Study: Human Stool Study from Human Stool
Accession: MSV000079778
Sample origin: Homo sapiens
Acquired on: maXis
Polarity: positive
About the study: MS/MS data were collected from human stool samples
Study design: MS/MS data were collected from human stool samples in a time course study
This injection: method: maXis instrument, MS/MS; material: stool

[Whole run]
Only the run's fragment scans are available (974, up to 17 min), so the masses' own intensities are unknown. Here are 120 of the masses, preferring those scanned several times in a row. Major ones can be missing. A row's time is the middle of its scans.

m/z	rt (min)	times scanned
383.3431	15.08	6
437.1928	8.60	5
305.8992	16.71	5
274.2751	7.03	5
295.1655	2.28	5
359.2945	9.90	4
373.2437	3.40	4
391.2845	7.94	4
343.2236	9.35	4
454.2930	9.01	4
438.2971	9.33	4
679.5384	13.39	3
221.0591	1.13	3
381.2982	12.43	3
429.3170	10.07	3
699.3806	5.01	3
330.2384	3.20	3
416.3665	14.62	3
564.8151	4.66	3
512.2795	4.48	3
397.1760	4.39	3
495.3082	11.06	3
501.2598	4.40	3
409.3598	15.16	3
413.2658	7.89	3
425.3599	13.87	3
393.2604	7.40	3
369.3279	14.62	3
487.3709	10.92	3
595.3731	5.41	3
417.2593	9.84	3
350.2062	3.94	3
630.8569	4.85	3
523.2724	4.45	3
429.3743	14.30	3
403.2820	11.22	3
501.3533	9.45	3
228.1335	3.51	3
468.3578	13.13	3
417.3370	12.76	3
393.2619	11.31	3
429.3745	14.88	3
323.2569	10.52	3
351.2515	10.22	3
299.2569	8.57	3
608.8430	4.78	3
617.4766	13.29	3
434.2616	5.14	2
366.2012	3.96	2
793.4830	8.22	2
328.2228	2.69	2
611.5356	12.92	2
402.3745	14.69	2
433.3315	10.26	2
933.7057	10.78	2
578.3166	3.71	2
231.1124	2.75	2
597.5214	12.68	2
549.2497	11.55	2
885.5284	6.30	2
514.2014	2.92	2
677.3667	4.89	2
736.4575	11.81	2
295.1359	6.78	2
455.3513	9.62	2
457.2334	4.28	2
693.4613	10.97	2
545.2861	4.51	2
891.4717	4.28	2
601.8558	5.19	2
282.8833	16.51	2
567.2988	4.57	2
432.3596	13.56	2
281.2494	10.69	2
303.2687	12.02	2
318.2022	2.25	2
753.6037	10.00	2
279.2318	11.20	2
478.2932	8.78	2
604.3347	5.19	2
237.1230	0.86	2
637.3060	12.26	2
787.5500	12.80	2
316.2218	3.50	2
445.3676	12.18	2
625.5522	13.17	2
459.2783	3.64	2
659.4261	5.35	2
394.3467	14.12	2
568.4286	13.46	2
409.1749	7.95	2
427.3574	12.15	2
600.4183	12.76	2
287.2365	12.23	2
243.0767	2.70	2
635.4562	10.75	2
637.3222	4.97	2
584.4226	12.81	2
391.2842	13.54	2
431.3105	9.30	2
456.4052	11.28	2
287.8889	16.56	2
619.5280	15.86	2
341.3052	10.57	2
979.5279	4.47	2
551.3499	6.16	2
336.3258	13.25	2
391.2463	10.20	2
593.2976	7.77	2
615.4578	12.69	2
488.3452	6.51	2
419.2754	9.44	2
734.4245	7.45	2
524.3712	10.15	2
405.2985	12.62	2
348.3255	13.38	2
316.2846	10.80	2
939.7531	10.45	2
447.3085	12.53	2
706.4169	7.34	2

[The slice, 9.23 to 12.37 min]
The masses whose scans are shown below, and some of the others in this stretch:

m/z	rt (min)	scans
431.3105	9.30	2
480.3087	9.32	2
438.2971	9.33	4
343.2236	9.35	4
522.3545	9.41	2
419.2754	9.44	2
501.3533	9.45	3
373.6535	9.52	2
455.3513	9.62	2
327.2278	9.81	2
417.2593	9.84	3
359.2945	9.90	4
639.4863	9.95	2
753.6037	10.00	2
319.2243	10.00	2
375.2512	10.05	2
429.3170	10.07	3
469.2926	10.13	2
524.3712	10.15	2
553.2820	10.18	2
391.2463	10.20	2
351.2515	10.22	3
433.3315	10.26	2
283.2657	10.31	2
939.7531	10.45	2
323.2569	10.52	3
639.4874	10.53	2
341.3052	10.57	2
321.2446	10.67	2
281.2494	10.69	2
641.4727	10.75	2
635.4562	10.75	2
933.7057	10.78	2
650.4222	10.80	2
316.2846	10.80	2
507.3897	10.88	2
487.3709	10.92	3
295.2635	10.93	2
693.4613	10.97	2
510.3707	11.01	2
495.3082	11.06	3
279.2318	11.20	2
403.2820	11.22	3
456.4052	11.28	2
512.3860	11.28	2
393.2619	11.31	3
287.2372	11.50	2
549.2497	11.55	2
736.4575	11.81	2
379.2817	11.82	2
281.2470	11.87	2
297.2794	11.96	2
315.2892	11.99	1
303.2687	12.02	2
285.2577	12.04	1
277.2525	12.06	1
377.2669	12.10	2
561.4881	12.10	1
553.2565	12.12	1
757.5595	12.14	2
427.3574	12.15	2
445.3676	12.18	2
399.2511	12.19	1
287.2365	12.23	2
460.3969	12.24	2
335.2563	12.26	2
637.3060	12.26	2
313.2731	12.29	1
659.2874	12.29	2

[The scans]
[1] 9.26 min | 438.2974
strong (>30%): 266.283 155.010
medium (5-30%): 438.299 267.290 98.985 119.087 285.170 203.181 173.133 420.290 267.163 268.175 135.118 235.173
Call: Tentatively the lipid LPE O-16:1 (C21H44NO6P, [M+H]+). A better scan would help confirm this.
Peaks:
  m/z 438.299 C21H45NO6P+ precursor
  m/z 420.290 C21H43NO5P+ (loss of H2O)
  m/z 266.283 C18H36N+
  m/z 203.181 C15H23+
  m/z 173.133 C13H17+
  m/z 155.010 C3H8O5P+
  m/z 135.118 C10H15+
  m/z 119.087 C9H11+
  m/z 98.985 H4O4P+

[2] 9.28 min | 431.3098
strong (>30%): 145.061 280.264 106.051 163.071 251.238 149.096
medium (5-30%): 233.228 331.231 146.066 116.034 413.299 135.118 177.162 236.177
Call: Ion C22H43N2O6+, likely [M+H]+ of C22H42N2O6; structure open. Likely class: Carboxylic acids and derivatives. A better scan would help confirm this.
Ranked candidates for C22H42N2O6 [M+H]+:
  N-3-hydroxy-13-methyl-hexadecanoyl glycyl-serine, CC(C)CCCCCCCCCCCC(O)CC(=O)NCC(=O)NC(CO)C(=O)O: 24%
  CCCCCCCCCCCCCCC(O)CC(=O)NCC(=O)NC(CO)C(=O)O (in silico): 4%
  not listed: 72%
Peaks:
  m/z 413.299 C22H41N2O5+ (loss of H2O)
  m/z 280.264 C18H34NO+
  m/z 251.238 C17H31O+
  m/z 233.228 C17H29+
  m/z 163.071 C5H11N2O4+
  m/z 149.096 C10H13O+
  m/z 145.061 C5H9N2O3+
  m/z 135.118 C10H15+
  m/z 116.034 C4H6NO3+
  m/z 106.051 C3H8NO3+

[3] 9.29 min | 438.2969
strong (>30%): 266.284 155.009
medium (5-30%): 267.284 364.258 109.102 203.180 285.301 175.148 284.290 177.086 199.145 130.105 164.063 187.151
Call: Ion formula probably C21H45NO6P+.

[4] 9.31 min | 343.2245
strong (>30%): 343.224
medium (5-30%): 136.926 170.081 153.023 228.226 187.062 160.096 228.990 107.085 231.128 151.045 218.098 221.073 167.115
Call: Ion formula probably C22H31O3+. A better scan would help confirm this.

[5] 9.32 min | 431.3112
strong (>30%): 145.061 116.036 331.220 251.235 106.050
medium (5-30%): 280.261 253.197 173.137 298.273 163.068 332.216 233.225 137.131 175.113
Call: Ion C22H43N2O6+, likely [M+H]+ of C22H42N2O6; structure open. Likely class: Carboxylic acids and derivatives. A better scan would help confirm this.
Ranked candidates for C22H42N2O6 [M+H]+:
  N-3-hydroxy-13-methyl-hexadecanoyl glycyl-serine, CC(C)CCCCCCCCCCCC(O)CC(=O)NCC(=O)NC(CO)C(=O)O: 27%
  CCCCCCCCCCCCCCC(O)CC(=O)NCC(=O)NC(CO)C(=O)O (in silico): 4%
  not listed: 69%
Peaks:
  m/z 331.220 C16H31N2O5+
  m/z 298.273 C18H36NO2+
  m/z 253.197 C19H25+
  m/z 251.235 C17H31O+
  m/z 233.225 C12H29N2O2+
  m/z 175.113 C12H15O+
  m/z 145.061 C5H9N2O3+
  m/z 106.050 C3H8NO3+

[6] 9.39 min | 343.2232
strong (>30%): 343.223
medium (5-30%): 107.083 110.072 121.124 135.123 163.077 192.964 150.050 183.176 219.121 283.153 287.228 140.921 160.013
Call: Ion formula probably C20H32NaO3+.

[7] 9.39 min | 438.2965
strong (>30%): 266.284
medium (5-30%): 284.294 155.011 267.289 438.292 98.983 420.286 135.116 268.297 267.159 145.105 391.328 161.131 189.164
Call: Likely the lipid LPE O-16:1 (C21H44NO6P, [M+H]+).
Peaks:
  m/z 420.286 C21H43NO5P+ (loss of H2O)
  m/z 284.294 C18H38NO+
  m/z 266.284 C18H36N+
  m/z 189.164 C14H21+
  m/z 161.131 C12H17+
  m/z 155.011 C3H8O5P+
  m/z 135.116 C10H15+
  m/z 98.983 H4O4P+

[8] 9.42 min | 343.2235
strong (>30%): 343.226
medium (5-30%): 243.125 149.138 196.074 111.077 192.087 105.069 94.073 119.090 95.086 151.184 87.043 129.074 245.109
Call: Ion formula probably C22H31O3+. A better scan would help confirm this.

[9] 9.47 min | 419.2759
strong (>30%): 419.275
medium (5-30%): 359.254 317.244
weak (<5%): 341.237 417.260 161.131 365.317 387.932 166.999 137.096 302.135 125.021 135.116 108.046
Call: Ion formula probably C23H40NaO5+.

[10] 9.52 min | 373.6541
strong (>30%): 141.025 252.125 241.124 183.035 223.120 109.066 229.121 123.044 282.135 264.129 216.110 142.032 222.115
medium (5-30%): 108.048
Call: Fragments with one fitting formula: 109.066 C7H9O+. No formula scored well. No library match.

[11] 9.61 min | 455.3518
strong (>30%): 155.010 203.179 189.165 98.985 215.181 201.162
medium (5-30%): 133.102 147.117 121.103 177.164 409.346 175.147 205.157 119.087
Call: The ion is C30H47O3+. Likely class: Prenol lipids.
Peaks:
  m/z 409.346 C29H45O+ (loss of CH2O2)
  m/z 215.181 C16H23+
  m/z 203.179 C15H23+
  m/z 201.162 C15H21+
  m/z 189.165 C14H21+
  m/z 177.164 C13H21+
  m/z 175.147 C13H19+
  m/z 147.117 C11H15+
  m/z 133.102 C10H13+
  m/z 121.103 C9H13+
  m/z 119.087 C9H11+

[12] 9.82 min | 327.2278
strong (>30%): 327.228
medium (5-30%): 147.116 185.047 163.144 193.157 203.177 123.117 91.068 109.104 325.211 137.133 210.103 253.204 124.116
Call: Ion formula probably C20H32NaO2+. A better scan would help confirm this.

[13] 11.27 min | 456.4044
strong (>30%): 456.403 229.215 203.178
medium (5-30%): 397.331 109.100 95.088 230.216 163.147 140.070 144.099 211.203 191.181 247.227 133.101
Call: Ion formula probably C27H54NO4+.
Peaks:
  m/z 456.403 C27H54NO4+ precursor
  m/z 397.331 C24H45O4+ (loss of C3H9N)
  m/z 247.227 C14H31O3+
  m/z 229.215 C14H29O2+
  m/z 203.178 C15H23+
  m/z 163.147 C12H19+
  m/z 133.101 C10H13+

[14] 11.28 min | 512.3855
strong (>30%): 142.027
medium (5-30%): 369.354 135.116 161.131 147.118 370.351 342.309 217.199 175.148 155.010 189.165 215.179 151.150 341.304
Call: Ion C29H55NO4P+, likely [M+H]+ of C29H54NO4P; structure open. Likely class: Steroids and steroid derivatives.
Ranked candidates for C29H54NO4P [M+H]+:
  CC(C)CCCC(C)C1CCC2C3CCC4CC(OP(=O)(O)OCCN)CCC4(C)C3CCC12C (in silico): 16%
  not listed: 84%
Peaks:
  m/z 369.354 C27H45+
  m/z 215.179 C16H23+
  m/z 189.165 C14H21+
  m/z 175.148 C13H19+
  m/z 147.118 C11H15+
  m/z 142.027 C2H9NO4P+
  m/z 135.116 C10H15+

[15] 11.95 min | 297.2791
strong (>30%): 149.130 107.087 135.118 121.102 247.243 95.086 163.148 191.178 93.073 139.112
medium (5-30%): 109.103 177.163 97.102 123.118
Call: The ion is C19H37O2+.

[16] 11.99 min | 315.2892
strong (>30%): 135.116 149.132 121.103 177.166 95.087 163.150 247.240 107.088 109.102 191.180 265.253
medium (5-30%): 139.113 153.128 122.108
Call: Ion C19H39O3+, likely [M+H]+ of C19H38O3; structure open.

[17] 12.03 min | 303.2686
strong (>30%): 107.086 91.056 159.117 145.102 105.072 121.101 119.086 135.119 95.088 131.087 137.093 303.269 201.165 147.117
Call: The ion is C21H35O+.
Peaks:
  m/z 303.269 C21H35O+ precursor
  m/z 201.165 C15H21+
  m/z 159.117 C12H15+
  m/z 147.117 C11H15+
  m/z 145.102 C11H13+
  m/z 131.087 C10H11+
  m/z 121.101 C9H13+
  m/z 119.086 C9H11+
  m/z 107.086 C8H11+

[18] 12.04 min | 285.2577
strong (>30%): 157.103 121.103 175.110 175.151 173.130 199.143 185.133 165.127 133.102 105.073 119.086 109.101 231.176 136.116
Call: Ion formula probably C21H33+. A better scan would help confirm this. Some main peaks are unassigned, so the spectrum may be mixed.

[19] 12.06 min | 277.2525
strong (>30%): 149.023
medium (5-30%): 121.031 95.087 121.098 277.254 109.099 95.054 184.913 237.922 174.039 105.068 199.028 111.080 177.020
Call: Ion formula probably C19H33O+. Some main peaks are unassigned, so the spectrum may be mixed.

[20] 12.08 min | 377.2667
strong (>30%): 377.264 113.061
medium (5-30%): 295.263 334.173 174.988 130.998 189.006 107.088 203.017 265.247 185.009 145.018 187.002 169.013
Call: Fragments with one fitting formula: 113.061 C6H9O2+. No formula scored well. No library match.

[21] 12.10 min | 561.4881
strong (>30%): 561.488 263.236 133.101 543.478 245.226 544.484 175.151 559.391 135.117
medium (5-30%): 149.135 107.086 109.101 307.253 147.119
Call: The ion is C36H65O4+.
Peaks:
  m/z 561.488 C36H65O4+ precursor
  m/z 543.478 C36H63O3+ (loss of H2O)
  m/z 263.236 C18H31O+
  m/z 245.226 C18H29+
  m/z 135.117 C10H15+
  m/z 133.101 C10H13+
  m/z 109.101 C8H13+
  m/z 107.086 C8H11+

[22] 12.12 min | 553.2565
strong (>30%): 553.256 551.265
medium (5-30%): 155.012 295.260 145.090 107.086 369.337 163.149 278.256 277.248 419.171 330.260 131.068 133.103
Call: Fragments with one fitting formula: 163.149 C12H19+, 107.086 C8H11+. No formula scored well. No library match.

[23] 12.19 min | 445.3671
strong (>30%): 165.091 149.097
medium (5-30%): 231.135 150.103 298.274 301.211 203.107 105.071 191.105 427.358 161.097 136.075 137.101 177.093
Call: Ion formula probably C29H49O3+.
Peaks:
  m/z 427.358 C29H47O2+ (loss of H2O)
  m/z 203.107 C13H15O2+
  m/z 165.091 C10H13O2+
  m/z 161.097 C11H13O+
  m/z 149.097 C10H13O+
  m/z 105.071 C8H9+

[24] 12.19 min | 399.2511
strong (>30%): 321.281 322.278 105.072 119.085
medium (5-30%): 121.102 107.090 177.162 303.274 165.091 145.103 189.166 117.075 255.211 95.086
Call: Fragments with one fitting formula: 121.102 C9H13+, 119.085 C9H11+, 95.086 C7H11+. No formula scored well. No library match.

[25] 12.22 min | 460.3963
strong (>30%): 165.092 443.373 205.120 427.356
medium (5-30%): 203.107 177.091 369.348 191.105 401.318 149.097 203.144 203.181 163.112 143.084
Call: Neutral losses: NH3 to 443.373. Fragments with one fitting formula: 149.097 C10H13O+. No formula scored well. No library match.

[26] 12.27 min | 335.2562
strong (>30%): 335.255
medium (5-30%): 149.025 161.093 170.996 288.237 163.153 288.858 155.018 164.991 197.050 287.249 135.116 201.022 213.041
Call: The ion is C19H36NaO3+. This ion alone may not settle the call.

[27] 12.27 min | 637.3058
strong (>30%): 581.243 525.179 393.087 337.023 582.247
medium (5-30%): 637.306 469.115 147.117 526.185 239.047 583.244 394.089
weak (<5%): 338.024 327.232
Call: Ion formula probably C33H51O8P2+.
Ranked candidates for C33H50O8P2 [M+H]+:
  CC(C)(C)c1ccc(OP2(=O)OCC3(CO2)COP(=O)(Oc2ccc(C(C)(C)C)cc2C(C)(C)C)OC3)c(C(C)(C)C)c1: 47%
  not listed: 53%
Peaks:
  m/z 637.306 C33H51O8P2+ precursor
  m/z 581.243 C29H43O8P2+ (loss of C4H8)
  m/z 525.179 C25H35O8P2+
  m/z 469.115 C21H27O8P2+
  m/z 393.087 C15H23O8P2+
  m/z 239.047 C11H12O4P+
  m/z 147.117 C11H15+

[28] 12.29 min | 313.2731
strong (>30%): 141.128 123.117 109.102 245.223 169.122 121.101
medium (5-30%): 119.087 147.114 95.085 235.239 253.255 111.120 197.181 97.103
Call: Ion C19H37O3+, likely [M+H]+ of C19H36O3; structure open. Likely class: Fatty Acyls.
Peaks:
  m/z 253.255 C17H33O+ (loss of C2H4O2)
  m/z 169.122 C10H17O2+
  m/z 141.128 C9H17O+
  m/z 123.117 C9H15+
  m/z 121.101 C9H13+
  m/z 119.087 C9H11+
  m/z 109.102 C8H13+
  m/z 95.085 C7H11+

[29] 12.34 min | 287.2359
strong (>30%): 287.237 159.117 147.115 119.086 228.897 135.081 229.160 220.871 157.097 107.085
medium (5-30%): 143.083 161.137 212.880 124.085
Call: The ion is C20H31O+. Some main peaks are unassigned, so the spectrum may be mixed.

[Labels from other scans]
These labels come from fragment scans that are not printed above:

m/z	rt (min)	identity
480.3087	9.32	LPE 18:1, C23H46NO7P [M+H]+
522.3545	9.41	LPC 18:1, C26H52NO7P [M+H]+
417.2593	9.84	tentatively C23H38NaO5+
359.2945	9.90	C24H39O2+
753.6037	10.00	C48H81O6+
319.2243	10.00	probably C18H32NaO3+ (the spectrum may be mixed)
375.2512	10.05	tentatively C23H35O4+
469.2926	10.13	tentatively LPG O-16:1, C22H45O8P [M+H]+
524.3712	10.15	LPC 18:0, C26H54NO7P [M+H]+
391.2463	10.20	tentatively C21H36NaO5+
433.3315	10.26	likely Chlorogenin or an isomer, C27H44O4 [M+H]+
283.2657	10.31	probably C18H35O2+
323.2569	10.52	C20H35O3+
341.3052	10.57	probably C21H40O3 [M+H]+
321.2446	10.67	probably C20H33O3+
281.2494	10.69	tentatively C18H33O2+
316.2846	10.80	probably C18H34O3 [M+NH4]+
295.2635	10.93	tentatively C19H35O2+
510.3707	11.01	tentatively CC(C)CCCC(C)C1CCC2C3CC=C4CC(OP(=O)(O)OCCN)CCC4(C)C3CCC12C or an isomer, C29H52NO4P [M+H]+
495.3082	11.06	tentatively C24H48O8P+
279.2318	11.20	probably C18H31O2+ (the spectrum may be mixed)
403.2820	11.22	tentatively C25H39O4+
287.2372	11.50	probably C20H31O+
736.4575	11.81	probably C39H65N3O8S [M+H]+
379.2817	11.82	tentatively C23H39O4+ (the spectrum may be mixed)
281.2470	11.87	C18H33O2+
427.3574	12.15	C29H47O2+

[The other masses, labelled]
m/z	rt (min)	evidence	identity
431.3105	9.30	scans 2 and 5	probably C22H42N2O6 [M+H]+
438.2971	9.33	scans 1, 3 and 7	likely LPE O-16:1, C21H44NO6P [M+H]+
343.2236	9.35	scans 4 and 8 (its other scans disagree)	tentatively C22H31O3+
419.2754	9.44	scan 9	tentatively C23H40NaO5+
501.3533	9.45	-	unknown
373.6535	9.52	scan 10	unknown
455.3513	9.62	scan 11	C30H47O3+
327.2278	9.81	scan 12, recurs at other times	tentatively C20H32NaO2+ (perhaps background, or a peak's tail)
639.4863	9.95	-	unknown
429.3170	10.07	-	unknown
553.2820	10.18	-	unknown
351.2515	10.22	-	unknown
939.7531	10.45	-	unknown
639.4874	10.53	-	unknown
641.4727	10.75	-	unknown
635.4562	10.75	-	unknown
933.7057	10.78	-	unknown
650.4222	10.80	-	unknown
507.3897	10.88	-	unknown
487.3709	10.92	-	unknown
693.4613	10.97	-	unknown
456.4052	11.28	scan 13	tentatively C27H54NO4+
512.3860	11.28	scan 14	probably C29H54NO4P [M+H]+
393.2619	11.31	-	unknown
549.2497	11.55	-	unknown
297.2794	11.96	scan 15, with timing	probably [M+H-H2O]+ of the molecule that gives 315.2892 (C19H38O3)
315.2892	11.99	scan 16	probably C19H38O3 [M+H]+
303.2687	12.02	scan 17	C21H35O+
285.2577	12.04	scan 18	tentatively C21H33+ (the spectrum may be mixed)
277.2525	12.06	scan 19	tentatively C19H33O+ (the spectrum may be mixed)
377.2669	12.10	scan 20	unknown
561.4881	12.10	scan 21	C36H65O4+
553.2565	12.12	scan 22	unknown
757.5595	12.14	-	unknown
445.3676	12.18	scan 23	tentatively C29H49O3+
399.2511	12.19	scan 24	unknown
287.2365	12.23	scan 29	probably C20H31O+ (the spectrum may be mixed)
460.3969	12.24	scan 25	unknown
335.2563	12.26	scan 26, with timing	probably [M+Na]+ of the molecule that gives 313.2731 (C19H36O3)
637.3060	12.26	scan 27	tentatively C33H51O8P2+
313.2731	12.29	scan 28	probably C19H36O3 [M+H]+
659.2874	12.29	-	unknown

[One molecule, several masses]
- At 11.99 min, 2 masses probably come from one molecule, C19H38O3: 315.2892 [M+H]+ and 297.2794 [M+H-H2O]+.
- At 12.29 min, 2 masses probably come from one molecule, C19H36O3: 313.2731 [M+H]+ and 335.2563 [M+Na]+.